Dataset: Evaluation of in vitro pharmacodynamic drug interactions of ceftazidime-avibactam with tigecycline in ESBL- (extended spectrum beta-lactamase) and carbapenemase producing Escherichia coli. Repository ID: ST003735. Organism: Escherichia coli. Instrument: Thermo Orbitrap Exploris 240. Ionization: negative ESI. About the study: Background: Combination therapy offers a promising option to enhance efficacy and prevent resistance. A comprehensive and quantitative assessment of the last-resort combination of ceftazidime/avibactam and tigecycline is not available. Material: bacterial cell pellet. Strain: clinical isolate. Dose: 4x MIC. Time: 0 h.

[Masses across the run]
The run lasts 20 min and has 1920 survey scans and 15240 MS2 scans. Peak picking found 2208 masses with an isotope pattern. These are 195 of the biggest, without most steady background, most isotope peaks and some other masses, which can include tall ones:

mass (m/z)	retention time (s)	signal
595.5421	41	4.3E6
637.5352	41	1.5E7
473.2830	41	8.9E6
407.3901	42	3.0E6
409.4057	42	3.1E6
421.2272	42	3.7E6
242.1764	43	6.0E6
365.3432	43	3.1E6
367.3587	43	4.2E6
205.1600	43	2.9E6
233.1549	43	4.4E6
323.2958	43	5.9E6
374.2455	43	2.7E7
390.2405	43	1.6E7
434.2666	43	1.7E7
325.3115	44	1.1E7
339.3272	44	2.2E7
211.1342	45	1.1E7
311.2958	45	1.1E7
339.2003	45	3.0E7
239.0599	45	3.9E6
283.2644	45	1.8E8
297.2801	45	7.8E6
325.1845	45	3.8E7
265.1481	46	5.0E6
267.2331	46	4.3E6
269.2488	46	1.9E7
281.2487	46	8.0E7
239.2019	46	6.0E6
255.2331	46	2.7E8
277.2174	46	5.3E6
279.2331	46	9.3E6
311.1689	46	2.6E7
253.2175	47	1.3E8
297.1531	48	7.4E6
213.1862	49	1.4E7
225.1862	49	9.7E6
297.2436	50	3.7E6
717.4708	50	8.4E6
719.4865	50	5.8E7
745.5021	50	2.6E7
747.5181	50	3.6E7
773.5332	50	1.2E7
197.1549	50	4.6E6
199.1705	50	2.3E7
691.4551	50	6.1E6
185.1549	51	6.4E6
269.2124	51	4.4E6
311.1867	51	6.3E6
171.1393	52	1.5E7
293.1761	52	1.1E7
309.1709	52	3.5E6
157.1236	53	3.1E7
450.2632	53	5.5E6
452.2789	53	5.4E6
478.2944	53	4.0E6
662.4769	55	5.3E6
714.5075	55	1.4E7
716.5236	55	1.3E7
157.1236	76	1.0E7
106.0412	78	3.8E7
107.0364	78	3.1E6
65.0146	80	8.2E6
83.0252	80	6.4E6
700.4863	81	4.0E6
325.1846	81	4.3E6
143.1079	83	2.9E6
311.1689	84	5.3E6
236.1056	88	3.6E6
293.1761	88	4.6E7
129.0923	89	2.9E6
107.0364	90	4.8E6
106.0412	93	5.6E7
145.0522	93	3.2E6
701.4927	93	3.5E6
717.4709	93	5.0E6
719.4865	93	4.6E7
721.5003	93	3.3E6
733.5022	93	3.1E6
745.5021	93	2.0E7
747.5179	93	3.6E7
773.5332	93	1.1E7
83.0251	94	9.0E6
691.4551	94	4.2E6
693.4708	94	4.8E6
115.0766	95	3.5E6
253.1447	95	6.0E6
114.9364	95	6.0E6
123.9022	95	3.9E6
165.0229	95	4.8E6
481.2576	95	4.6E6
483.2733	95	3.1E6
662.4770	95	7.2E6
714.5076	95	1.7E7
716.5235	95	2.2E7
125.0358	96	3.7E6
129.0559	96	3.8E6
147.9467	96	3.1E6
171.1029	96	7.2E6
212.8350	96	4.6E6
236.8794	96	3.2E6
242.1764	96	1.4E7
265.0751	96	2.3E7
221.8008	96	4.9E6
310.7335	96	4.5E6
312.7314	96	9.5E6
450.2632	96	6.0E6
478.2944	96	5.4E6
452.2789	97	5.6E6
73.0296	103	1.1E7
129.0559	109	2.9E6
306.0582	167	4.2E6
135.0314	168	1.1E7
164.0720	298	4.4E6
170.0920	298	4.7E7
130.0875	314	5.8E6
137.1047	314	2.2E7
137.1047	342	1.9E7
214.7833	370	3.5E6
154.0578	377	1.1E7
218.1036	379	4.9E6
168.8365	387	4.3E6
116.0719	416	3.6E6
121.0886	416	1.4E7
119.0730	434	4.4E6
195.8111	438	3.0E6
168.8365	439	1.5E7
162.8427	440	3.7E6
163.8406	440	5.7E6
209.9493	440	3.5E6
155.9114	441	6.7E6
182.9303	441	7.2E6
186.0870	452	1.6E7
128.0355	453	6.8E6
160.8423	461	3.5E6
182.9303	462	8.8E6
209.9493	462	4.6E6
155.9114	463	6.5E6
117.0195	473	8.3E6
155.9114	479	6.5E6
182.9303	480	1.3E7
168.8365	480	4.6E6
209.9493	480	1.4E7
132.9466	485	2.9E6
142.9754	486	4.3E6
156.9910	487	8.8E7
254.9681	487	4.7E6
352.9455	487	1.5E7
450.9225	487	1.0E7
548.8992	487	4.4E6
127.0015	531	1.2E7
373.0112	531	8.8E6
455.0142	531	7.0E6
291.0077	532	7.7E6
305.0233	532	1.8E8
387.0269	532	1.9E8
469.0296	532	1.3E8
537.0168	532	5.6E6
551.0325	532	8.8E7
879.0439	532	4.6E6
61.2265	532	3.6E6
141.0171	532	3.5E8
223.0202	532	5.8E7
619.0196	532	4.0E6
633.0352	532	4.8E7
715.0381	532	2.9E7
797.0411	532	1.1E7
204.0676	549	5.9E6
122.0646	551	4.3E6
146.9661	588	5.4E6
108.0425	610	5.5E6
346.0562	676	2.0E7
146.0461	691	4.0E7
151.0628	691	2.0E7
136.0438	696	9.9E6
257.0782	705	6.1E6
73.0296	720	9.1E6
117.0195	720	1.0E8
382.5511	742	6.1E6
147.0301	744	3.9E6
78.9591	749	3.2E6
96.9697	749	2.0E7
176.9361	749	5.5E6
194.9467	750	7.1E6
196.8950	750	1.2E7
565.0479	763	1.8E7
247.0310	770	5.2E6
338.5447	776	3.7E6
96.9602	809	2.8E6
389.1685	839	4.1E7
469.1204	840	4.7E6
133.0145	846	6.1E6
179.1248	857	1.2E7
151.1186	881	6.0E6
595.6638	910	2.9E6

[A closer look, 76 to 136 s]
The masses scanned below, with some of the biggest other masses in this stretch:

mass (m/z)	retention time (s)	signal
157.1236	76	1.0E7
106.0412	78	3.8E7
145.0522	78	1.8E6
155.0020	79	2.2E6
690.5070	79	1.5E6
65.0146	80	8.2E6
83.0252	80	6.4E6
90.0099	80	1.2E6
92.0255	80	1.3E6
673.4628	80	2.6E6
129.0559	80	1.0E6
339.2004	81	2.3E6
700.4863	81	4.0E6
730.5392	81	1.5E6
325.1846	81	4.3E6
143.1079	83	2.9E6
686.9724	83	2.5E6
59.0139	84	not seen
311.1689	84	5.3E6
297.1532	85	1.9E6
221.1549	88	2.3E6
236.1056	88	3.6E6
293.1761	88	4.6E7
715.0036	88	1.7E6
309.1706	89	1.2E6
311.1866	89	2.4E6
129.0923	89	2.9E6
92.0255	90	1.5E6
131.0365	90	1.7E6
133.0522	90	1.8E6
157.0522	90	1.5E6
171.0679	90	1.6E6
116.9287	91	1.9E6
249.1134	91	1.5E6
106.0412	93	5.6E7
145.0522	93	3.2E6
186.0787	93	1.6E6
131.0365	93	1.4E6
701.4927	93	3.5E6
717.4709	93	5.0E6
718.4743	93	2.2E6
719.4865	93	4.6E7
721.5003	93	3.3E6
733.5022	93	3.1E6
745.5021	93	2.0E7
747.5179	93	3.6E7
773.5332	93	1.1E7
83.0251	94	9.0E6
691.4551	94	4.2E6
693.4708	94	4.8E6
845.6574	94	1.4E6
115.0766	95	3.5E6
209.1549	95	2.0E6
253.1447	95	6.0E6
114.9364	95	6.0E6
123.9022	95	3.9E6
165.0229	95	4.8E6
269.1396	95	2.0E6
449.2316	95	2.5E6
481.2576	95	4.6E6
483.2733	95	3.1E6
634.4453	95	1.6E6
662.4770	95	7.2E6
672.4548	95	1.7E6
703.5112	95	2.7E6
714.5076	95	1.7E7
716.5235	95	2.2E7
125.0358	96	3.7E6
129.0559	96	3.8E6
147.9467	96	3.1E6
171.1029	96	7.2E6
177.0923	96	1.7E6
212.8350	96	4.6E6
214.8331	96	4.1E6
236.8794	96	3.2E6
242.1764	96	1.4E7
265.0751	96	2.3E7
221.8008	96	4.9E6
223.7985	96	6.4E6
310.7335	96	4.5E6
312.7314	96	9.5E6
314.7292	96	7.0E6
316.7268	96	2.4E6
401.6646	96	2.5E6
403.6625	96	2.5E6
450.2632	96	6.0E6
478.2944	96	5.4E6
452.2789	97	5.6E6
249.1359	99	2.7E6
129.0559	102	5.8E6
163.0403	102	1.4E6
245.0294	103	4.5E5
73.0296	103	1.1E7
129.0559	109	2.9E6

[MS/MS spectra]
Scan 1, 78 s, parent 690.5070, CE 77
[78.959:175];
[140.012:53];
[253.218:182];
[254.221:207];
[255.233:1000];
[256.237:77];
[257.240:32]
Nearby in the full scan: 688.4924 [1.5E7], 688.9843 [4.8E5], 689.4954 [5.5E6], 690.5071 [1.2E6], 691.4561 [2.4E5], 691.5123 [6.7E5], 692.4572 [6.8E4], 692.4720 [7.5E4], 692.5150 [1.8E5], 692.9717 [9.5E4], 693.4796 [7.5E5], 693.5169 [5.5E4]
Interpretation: Fragments are those of a phosphatidylethanolamine. Mass fits PE 16:0_16:0, C37H74NO8P, as [M-H]-. Branching and the place of the chain on the backbone are not determined.
Peaks: m/z 255.233 C16H31O2-; m/z 253.218 C16H29O2-; m/z 140.012 C2H7NO4P-; m/z 78.959 O3P-

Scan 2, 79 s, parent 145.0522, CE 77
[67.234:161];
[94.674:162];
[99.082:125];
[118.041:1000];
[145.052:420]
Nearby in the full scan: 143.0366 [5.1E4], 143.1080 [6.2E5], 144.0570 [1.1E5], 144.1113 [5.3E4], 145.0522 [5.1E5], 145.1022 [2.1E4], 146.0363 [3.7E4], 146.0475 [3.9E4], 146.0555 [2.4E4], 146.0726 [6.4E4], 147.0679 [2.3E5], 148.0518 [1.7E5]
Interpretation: C7H5N4-; most likely C7H6N4 as [M-H]-. No structure assigned. (p = 0.93).
Peaks: m/z 145.052 C7H5N4- precursor; m/z 118.041 C6H4N3- (loss of HCN)

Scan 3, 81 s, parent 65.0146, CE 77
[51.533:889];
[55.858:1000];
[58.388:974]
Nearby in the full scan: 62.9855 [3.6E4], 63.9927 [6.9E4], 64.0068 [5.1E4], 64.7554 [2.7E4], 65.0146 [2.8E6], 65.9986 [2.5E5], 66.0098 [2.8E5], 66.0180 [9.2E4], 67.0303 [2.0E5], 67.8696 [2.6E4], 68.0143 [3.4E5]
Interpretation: Composition C3HN2-; not identified further. This ion alone may not settle the call. Some main peaks are unassigned, so the spectrum may be mixed.

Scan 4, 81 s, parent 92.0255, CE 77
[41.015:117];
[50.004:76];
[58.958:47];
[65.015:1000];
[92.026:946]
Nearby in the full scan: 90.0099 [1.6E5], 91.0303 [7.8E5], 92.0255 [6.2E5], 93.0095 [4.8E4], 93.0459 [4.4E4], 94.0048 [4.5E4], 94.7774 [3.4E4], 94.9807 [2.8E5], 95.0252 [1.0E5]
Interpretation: C4H2N3-; most likely C4H3N3 as [M-H]-. No structure assigned. (p = 0.99).
Peaks: m/z 92.026 C4H2N3- precursor; m/z 65.015 C3HN2- (loss of HCN); m/z 50.004 C3N- (loss of CH2N2)

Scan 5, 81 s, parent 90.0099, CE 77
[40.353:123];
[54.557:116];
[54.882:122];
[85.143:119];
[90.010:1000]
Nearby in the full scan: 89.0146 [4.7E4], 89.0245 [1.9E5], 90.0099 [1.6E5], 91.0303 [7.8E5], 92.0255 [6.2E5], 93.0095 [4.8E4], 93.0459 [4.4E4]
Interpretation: Best ion formula, uncertain: C4N3-. A better scan would help confirm this.

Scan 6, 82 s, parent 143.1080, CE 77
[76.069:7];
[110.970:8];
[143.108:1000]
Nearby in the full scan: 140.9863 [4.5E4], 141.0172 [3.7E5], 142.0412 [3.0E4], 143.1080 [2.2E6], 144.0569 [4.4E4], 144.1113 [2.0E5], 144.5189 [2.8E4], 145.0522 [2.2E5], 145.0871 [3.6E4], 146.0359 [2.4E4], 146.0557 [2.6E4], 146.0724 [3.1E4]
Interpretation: Composition C8H15O2-; not identified further. A better scan would help confirm this.

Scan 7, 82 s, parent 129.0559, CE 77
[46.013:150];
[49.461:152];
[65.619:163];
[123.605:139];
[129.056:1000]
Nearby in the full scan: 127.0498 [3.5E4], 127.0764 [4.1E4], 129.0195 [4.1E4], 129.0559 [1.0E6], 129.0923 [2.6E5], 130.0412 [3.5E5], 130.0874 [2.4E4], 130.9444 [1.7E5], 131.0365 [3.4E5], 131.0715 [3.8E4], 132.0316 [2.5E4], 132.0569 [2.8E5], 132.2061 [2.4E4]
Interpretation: Composition C6H9O3-; not identified further. A better scan would help confirm this.

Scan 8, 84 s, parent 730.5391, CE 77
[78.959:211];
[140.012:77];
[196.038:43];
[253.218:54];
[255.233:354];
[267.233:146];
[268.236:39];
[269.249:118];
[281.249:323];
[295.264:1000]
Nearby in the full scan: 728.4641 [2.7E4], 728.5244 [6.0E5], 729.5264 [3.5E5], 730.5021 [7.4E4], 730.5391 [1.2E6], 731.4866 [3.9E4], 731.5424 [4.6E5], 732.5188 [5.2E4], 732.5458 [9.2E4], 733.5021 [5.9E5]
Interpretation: PE 35:1, C40H78NO8P, [M-H]-; phosphatidylethanolamine by its class-specific fragments. Sum composition; the individual chains are not resolved.
Peaks: m/z 295.264 C19H35O2-; m/z 281.249 C18H33O2-; m/z 269.249 C17H33O2-; m/z 267.233 C17H31O2-; m/z 255.233 C16H31O2-; m/z 253.218 C16H29O2-; m/z 196.038 C5H11NO5P-; m/z 140.012 C2H7NO4P-; m/z 78.959 O3P-

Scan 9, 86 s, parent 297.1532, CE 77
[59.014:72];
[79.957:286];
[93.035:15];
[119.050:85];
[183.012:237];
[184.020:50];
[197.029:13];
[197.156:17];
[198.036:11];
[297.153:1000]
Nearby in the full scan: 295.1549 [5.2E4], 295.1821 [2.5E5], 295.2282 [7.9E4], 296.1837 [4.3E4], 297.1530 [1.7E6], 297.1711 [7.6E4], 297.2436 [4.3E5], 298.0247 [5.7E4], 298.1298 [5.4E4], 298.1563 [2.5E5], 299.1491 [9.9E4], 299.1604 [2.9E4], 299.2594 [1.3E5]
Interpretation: [M-H]- of C16H26O3S; a weak lead is 4-decan-3-ylbenzenesulfonic acid, CCCCCCCC(CC)c1ccc(S(=O)(=O)O)cc1 or something close to it. (p = 0.51). Likely class: Benzene and substituted derivatives.
Peaks: m/z 297.153 C16H25O3S- precursor; m/z 197.156 C12H21O2- (loss of C4H4OS); m/z 184.020 C8H8O3S-•; m/z 183.012 C8H7O3S- (loss of C8H18); m/z 119.050 C8H7O- (loss of C8H18O2S); m/z 93.035 C6H5O-; m/z 59.014 C2H3O2-
Candidates for C16H26O3S [M-H]-, with the chance of each: 4-decan-3-ylbenzenesulfonic acid, CCCCCCCC(CC)c1ccc(S(=O)(=O)O)cc1 0.26; 4-decan-5-ylbenzenesulfonic acid, CCCCCC(CCCC)c1ccc(S(=O)(=O)O)cc1 0.13; C10-LAS, CCCCCCC(CCC)c1ccc(S(=O)(=O)O)cc1 0.10; 4-decan-2-ylbenzenesulfonic acid, CCCCCCCCC(C)c1ccc(S(=O)(=O)O)cc1 0.09; not listed 0.42

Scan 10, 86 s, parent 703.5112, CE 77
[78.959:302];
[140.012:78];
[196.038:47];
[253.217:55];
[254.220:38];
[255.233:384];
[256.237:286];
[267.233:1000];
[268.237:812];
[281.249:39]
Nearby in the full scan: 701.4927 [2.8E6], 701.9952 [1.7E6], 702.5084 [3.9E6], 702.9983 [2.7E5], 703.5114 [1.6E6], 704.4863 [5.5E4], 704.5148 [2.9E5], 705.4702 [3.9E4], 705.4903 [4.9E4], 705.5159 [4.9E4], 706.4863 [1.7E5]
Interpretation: Lipid PE 33:1 (C38H74NO8P, [M-H]-); chains and positions are not fixed. What was isolated is the M+1 isotope of that ion. (p = 0.90)

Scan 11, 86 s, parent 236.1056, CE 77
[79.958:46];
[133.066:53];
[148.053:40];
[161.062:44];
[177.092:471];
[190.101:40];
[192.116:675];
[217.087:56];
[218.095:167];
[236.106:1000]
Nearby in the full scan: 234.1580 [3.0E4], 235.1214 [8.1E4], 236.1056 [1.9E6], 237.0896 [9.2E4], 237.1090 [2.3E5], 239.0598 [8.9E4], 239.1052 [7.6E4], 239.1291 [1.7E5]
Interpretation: Losses from the precursor: H2O to 218.095, CO2 to 192.116. Formula candidates: C9H19NO4P- 0.10.

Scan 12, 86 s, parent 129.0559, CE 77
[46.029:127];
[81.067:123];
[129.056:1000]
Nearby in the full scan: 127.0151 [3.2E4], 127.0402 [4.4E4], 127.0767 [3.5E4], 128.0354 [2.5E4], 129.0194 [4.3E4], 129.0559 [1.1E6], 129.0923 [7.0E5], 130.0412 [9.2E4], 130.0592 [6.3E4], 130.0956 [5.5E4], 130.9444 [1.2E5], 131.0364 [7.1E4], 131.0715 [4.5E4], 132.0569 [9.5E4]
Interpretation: Best ion formula, uncertain: C6H9O3-. A better scan would help confirm this.

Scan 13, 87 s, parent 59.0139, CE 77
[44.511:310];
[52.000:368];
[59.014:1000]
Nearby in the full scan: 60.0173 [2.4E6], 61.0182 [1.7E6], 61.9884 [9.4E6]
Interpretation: Composition C2H3O2-; not identified further. A better scan would help confirm this.

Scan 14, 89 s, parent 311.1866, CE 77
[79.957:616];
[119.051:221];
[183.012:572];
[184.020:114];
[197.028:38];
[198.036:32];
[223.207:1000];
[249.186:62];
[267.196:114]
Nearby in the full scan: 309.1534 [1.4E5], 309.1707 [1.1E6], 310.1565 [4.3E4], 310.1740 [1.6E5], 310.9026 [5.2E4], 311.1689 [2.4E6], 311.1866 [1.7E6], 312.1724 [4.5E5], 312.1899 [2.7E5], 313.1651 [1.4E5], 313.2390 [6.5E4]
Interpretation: C17H27O5-; most likely C17H28O5 as [M-H]-. No structure assigned. (p = 0.87) The spectrum may be mixed.
Peaks: m/z 267.196 C16H27O3- (loss of CO2); m/z 249.186 C16H25O2- (loss of CH2O3); m/z 223.207 C15H27O- (loss of C2O4); m/z 119.051 C8H7O- (loss of C9H20O4)
Candidates for C17H28O5 [M-H]-, with the chance of each: 11-(2-hydroxy-3,4-dimethyl-5-oxofuran-2-yl)undecanoic acid, CC1=C(C)C(O)(CCCCCCCCCCC(=O)O)OC1=O 0.19; COC(C)(C)CCCC(C)CC=C(C(=O)O)C(C)=CC(=O)O 0.15; 5-oxo-2-(1-oxododecan-2-yl)oxolane-2-carboxylic acid, CCCCCCCCCCC(C=O)C1(C(=O)O)CCC(=O)O1 0.03; not listed 0.63

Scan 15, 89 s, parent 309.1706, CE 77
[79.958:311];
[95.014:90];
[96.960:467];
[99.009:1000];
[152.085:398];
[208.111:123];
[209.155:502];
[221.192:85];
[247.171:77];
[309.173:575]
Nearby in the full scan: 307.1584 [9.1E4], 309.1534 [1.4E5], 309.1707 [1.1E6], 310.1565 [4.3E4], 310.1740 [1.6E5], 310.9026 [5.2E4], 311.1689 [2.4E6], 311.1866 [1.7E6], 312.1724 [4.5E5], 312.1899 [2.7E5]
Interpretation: Best ion formula, uncertain: C17H25O5-. A better scan would help confirm this. (p = 0.82).
Peaks: m/z 309.173 C17H25O5- precursor; m/z 247.171 C16H23O2- (loss of CH2O3); m/z 221.192 C15H25O- (loss of C2O4); m/z 209.155 C13H21O2- (loss of C4H4O3); m/z 208.111 C12H16O3-•; m/z 152.085 C9H12O2-•; m/z 99.009 C4H3O3-; m/z 95.014 C5H3O2-

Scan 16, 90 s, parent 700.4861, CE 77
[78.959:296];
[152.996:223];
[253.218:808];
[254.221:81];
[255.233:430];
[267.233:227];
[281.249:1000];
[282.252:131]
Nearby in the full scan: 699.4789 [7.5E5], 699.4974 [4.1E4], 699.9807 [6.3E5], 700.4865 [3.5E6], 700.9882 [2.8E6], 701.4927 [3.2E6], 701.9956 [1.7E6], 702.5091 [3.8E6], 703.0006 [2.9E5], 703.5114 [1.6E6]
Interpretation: Reads as multiply charged ion. This ion alone may not settle the call. (p = 0.90)

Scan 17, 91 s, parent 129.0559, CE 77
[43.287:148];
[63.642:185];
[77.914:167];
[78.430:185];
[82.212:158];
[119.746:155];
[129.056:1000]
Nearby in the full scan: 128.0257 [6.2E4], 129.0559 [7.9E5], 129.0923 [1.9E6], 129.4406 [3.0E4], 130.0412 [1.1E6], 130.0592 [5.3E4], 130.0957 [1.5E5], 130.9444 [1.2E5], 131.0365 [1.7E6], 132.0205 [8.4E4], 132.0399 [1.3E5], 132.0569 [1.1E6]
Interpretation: Composition C6H9O3-; not identified further. A better scan would help confirm this. The spectrum may be mixed.

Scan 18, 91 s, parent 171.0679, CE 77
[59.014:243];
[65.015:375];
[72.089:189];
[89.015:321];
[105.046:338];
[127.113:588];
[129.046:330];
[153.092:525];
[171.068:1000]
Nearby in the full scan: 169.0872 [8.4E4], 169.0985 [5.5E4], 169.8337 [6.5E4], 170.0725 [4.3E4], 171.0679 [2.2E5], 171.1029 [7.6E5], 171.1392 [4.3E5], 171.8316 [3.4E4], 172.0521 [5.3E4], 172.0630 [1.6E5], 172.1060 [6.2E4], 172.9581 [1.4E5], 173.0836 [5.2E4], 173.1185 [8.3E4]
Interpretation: Best ion formula, uncertain: C9H7N4-. The spectrum may be mixed.

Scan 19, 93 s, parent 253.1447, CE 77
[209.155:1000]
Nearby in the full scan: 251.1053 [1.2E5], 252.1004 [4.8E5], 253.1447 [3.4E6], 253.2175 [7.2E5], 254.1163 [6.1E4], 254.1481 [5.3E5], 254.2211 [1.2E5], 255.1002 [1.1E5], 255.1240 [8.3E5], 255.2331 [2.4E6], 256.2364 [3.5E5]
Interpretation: Tentatively C=C1C(=O)OC(CCCCCCCC)C1C(=O)O (C14H22O4, [M-H]-). (p = 0.60). Likely class: Lactones.
Peaks: m/z 209.155 C13H21O2- (loss of CO2)
Candidates for C14H22O4 [M-H]-, with the chance of each: C=C1C(=O)OC(CCCCCCCC)C1C(=O)O 0.60; 4-methyl-2-octyl-5-oxo-2H-furan-3-carboxylic acid, CCCCCCCCC1OC(=O)C(C)=C1C(=O)O 0.10; not listed 0.30

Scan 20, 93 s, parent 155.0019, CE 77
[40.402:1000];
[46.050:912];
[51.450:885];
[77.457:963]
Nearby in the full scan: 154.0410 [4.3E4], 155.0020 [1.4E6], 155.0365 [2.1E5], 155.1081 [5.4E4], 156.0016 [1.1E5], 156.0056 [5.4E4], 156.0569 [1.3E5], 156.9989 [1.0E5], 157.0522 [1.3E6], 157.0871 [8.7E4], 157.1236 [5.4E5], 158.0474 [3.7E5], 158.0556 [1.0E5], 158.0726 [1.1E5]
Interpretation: Best ion formula, uncertain: C3H7O5S-. A better scan would help confirm this.

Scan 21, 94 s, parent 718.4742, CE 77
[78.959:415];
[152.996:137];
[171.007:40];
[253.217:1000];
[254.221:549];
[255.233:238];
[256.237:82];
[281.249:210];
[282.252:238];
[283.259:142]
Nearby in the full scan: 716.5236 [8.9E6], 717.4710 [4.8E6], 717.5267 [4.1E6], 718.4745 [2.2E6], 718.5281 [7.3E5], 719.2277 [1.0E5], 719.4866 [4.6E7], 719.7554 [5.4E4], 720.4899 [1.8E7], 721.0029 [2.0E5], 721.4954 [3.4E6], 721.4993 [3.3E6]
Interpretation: Best ion formula, uncertain: C38H70O10P-.

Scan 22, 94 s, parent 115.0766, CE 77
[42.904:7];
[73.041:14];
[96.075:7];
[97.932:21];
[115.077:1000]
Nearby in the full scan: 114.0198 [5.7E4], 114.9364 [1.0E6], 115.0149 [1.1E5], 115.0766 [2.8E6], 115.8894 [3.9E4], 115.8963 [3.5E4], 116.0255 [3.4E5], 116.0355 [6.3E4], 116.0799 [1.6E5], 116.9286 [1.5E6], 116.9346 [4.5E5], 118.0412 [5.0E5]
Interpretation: Composition C6H11O2-; not identified further.

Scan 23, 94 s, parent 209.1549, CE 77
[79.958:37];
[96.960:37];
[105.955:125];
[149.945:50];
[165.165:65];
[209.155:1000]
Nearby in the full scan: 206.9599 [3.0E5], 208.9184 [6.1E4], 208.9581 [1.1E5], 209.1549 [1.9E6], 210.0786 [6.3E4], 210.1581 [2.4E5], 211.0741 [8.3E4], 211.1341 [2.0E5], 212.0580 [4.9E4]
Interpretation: Elutes with scan 19, whose fragments include this mass, so it may be a piece broken off in the ion source. From this scan alone: Composition C13H21O2-; not identified further. May be an in-source fragment.

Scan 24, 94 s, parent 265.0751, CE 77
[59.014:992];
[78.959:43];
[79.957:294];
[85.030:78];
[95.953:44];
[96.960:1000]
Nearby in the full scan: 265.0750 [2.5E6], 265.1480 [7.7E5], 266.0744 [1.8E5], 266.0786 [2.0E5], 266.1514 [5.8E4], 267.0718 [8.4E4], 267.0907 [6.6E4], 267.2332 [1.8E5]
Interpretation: Best ion formula, uncertain: C10H17O6S-. (p = 0.72).
Peaks: m/z 96.960 HO4S- (loss of C10H16O2); m/z 85.030 C4H5O2- (loss of C6H12O4S); m/z 59.014 C2H3O2-

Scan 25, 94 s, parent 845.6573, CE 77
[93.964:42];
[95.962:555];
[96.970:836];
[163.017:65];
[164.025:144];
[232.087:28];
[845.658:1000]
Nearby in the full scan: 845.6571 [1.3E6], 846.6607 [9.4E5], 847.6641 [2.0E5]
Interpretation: Likely undecaprenyl phosphate, CC(C)=CCCC(C)=CCCC(C)=CCCC(C)=CCCC(C)=CCCC(C)=CCCC(C)=CCCC(C)=CCCC(C)=CCCC(C)=CCCC(C)=CCOP(=O)(O)O (C55H91O4P, [M-H]-). (p = 0.72).
Peaks: m/z 845.658 C55H90O4P- precursor; m/z 163.017 C5H8O4P- (piece *CC(C)=CCOP(=O)(O)O); m/z 96.970 H2O4P- dihydrogen phosphate
Candidates for C55H91O4P [M-H]-, with the chance of each: undecaprenyl phosphate, CC(C)=CCCC(C)=CCCC(C)=CCCC(C)=CCCC(C)=CCCC(C)=CCCC(C)=CCCC(C)=CCCC(C)=CCCC(C)=CCCC(C)=CCOP(=O)(O)O 0.72; not listed 0.28

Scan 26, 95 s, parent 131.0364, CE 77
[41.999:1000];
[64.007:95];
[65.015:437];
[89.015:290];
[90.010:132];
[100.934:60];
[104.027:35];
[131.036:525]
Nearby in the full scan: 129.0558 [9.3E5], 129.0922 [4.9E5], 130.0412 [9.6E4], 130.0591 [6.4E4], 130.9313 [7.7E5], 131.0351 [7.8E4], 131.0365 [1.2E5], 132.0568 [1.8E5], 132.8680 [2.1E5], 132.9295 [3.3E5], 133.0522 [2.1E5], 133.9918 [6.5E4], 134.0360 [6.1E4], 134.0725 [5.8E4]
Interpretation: Best ion formula, uncertain: C6H3N4-. The spectrum may be mixed.

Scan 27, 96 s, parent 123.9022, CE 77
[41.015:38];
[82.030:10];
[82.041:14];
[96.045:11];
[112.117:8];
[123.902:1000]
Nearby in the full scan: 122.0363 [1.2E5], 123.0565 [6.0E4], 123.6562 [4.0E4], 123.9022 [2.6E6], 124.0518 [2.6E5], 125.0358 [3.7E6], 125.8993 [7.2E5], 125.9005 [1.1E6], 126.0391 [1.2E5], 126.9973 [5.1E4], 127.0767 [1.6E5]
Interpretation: No confident match or formula.

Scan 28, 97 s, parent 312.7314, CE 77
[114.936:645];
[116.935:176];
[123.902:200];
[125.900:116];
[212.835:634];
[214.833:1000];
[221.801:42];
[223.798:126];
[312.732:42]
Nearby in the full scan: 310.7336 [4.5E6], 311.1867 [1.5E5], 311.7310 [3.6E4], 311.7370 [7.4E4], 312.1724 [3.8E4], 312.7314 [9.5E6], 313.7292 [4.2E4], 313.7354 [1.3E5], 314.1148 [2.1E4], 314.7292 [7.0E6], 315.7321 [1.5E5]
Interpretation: Reads as inorganic or metal-containing ion. (p = 0.80)

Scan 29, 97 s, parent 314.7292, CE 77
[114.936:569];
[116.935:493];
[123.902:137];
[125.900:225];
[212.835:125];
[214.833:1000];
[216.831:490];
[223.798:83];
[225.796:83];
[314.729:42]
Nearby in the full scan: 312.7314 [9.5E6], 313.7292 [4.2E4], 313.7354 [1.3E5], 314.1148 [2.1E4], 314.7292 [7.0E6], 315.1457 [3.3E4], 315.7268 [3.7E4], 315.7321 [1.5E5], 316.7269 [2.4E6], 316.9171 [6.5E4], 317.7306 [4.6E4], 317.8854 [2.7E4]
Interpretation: Reads as inorganic or metal-containing ion. (p = 0.80)

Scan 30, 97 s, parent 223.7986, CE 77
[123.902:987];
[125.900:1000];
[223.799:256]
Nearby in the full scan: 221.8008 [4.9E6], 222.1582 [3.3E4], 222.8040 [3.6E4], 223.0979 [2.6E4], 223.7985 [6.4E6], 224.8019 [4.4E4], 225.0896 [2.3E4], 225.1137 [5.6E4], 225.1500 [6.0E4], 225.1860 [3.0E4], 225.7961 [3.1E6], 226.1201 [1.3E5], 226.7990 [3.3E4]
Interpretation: Reads as inorganic or metal-containing ion. A better scan would help confirm this. (p = 0.78)

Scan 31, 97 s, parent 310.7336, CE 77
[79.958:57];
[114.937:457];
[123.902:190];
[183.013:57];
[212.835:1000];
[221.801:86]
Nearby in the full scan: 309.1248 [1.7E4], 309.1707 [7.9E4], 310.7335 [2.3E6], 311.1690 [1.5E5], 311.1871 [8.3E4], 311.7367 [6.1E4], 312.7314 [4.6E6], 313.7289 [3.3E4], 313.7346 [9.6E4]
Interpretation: Reads as inorganic or metal-containing ion. (p = 0.80)

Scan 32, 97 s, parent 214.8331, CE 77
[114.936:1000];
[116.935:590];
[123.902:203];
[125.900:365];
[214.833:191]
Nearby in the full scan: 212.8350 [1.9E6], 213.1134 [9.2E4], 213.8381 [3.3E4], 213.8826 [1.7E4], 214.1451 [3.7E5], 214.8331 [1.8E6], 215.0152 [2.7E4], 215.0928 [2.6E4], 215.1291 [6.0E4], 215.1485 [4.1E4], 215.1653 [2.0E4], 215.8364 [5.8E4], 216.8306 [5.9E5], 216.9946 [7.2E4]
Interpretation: Reads as inorganic or metal-containing ion. (p = 0.80)

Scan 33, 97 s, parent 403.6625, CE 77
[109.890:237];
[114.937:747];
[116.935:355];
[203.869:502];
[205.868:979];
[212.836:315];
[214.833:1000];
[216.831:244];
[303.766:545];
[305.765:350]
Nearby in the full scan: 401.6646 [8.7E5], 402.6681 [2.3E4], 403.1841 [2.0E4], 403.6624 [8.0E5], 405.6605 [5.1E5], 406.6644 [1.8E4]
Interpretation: Reads as inorganic or metal-containing ion. (p = 0.80)

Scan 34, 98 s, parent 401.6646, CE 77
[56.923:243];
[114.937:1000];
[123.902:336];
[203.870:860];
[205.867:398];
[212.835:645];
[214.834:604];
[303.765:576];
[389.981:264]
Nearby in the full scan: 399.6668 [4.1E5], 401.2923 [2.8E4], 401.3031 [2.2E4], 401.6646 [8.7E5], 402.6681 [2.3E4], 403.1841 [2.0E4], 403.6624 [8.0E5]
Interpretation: Reads as inorganic or metal-containing ion. (p = 0.80)

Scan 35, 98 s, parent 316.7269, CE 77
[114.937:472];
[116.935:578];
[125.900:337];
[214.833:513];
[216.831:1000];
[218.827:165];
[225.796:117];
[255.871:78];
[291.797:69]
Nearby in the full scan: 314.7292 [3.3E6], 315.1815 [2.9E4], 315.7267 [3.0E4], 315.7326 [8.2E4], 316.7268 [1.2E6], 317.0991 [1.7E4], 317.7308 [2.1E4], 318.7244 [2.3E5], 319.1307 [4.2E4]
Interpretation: Reads as inorganic or metal-containing ion. (p = 0.80)

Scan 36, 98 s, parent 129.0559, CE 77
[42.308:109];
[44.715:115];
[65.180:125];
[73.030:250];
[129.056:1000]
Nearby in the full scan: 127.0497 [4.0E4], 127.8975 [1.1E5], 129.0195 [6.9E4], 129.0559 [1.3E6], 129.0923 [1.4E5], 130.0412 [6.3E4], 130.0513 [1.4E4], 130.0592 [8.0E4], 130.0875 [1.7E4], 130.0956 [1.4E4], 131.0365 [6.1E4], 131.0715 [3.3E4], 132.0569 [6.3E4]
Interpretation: Composition C6H9O3-; not identified further. A better scan would help confirm this.

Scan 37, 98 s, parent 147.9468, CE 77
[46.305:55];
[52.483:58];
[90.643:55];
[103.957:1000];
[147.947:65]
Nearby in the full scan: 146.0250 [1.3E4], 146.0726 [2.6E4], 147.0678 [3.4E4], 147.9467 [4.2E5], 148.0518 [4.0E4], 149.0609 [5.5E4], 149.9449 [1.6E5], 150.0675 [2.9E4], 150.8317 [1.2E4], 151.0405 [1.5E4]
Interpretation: Reads as inorganic or metal-containing ion. A better scan would help confirm this. (p = 0.78)

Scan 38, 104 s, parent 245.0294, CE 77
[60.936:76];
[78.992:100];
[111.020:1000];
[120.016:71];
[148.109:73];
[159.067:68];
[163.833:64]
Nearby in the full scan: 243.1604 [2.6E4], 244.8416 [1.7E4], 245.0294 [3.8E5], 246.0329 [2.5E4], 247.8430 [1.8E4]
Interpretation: Unknown.

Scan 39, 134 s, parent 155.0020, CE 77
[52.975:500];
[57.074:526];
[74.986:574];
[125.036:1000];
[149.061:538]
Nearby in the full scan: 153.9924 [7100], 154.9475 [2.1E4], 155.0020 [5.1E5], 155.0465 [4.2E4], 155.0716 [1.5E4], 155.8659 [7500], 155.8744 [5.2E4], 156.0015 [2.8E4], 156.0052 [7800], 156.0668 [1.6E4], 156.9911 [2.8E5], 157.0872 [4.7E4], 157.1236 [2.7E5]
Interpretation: Best ion formula, uncertain: C3H7O5S-. A better scan would help confirm this. Some main peaks are unassigned, so the spectrum may be mixed.

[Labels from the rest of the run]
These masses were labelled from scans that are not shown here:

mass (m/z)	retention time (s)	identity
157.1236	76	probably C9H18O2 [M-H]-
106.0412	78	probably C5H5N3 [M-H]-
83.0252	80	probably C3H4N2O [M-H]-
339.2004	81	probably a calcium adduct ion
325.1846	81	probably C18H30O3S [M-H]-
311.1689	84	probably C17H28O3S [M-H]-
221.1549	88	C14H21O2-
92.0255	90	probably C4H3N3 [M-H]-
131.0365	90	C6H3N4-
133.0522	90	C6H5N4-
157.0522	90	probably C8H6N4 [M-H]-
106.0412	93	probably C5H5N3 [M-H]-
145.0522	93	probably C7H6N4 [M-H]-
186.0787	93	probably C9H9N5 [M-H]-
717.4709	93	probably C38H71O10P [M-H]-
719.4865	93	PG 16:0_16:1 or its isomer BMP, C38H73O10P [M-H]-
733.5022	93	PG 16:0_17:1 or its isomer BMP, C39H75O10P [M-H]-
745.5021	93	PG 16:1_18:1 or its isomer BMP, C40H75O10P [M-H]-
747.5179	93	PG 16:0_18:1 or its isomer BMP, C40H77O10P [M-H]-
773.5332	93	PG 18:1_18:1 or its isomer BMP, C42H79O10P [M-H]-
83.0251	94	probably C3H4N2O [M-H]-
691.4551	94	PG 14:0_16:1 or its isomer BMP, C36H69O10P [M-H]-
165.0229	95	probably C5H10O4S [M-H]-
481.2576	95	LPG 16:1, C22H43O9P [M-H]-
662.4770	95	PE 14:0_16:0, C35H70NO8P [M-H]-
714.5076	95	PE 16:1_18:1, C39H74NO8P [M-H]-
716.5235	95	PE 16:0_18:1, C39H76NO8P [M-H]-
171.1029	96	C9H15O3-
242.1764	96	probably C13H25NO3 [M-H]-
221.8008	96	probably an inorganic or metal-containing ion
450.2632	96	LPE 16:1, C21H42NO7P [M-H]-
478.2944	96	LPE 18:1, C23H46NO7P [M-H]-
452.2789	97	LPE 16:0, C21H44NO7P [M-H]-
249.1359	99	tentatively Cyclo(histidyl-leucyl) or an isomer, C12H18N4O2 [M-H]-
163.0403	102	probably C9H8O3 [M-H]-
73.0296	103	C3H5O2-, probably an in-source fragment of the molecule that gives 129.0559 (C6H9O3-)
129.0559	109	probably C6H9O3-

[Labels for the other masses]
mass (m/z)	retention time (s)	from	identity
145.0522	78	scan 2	probably C7H6N4 [M-H]-
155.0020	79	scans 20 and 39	tentatively C3H7O5S-
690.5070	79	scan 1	PE 16:0_16:0, C37H74NO8P [M-H]-
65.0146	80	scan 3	probably C3HN2- (the spectrum may be mixed)
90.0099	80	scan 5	tentatively C4N3-
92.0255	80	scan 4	probably C4H3N3 [M-H]-
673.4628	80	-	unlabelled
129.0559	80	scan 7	probably C6H9O3-
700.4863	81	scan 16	probably a multiply charged ion
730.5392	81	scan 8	PE 35:1, C40H78NO8P [M-H]-
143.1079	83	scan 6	probably C8H15O2-
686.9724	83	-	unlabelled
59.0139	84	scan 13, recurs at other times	probably C2H3O2- (not in the survey scan, so doubtful) (perhaps background, or a peak's tail)
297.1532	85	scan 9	tentatively 4-decan-3-ylbenzenesulfonic acid or an isomer, C16H26O3S [M-H]-, usually a lab contaminant
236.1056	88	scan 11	unlabelled
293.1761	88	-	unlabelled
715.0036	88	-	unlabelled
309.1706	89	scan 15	tentatively C17H25O5-
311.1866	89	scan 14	probably C17H28O5 [M-H]- (the spectrum may be mixed)
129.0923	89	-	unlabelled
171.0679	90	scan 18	tentatively C9H7N4- (the spectrum may be mixed)
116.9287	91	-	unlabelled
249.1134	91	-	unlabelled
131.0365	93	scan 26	tentatively C6H3N4- (the spectrum may be mixed)
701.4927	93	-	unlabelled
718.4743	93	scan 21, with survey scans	probably an isotope peak of 717.4709
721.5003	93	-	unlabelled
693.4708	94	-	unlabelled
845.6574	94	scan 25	likely undecaprenyl phosphate, C55H91O4P [M-H]-
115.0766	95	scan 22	probably C6H11O2-
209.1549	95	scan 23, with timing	C13H21O2-, probably an in-source fragment of the molecule that gives 253.1447 (tentatively C=C1C(=O)OC(CCCCCCCC)C1C(=O)O)
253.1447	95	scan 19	tentatively C=C1C(=O)OC(CCCCCCCC)C1C(=O)O, C14H22O4 [M-H]-
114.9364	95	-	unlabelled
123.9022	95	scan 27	unlabelled
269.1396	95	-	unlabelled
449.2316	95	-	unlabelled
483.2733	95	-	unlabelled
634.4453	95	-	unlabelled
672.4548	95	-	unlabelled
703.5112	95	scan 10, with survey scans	probably an isotope peak of 702.5086
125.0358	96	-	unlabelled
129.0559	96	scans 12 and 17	tentatively C6H9O3-
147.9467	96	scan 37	probably an inorganic or metal-containing ion
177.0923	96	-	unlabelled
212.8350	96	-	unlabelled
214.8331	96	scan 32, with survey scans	probably an isotope peak of 212.8350
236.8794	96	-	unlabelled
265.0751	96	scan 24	tentatively C10H17O6S-
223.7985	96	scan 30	probably an inorganic or metal-containing ion
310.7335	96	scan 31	probably an inorganic or metal-containing ion
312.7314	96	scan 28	probably an inorganic or metal-containing ion
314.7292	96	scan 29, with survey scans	probably an isotope peak of 312.7314
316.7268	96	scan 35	probably an inorganic or metal-containing ion
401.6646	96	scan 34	probably an inorganic or metal-containing ion
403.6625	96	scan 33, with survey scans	probably an isotope peak of 401.6646
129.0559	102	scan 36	probably C6H9O3-
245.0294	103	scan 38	unlabelled

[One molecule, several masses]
- At 95 s, 2 masses probably come from one molecule, tentatively C=C1C(=O)OC(CCCCCCCC)C1C(=O)O (C14H22O4): 253.1447 [M-H]- and 209.1549 fragment.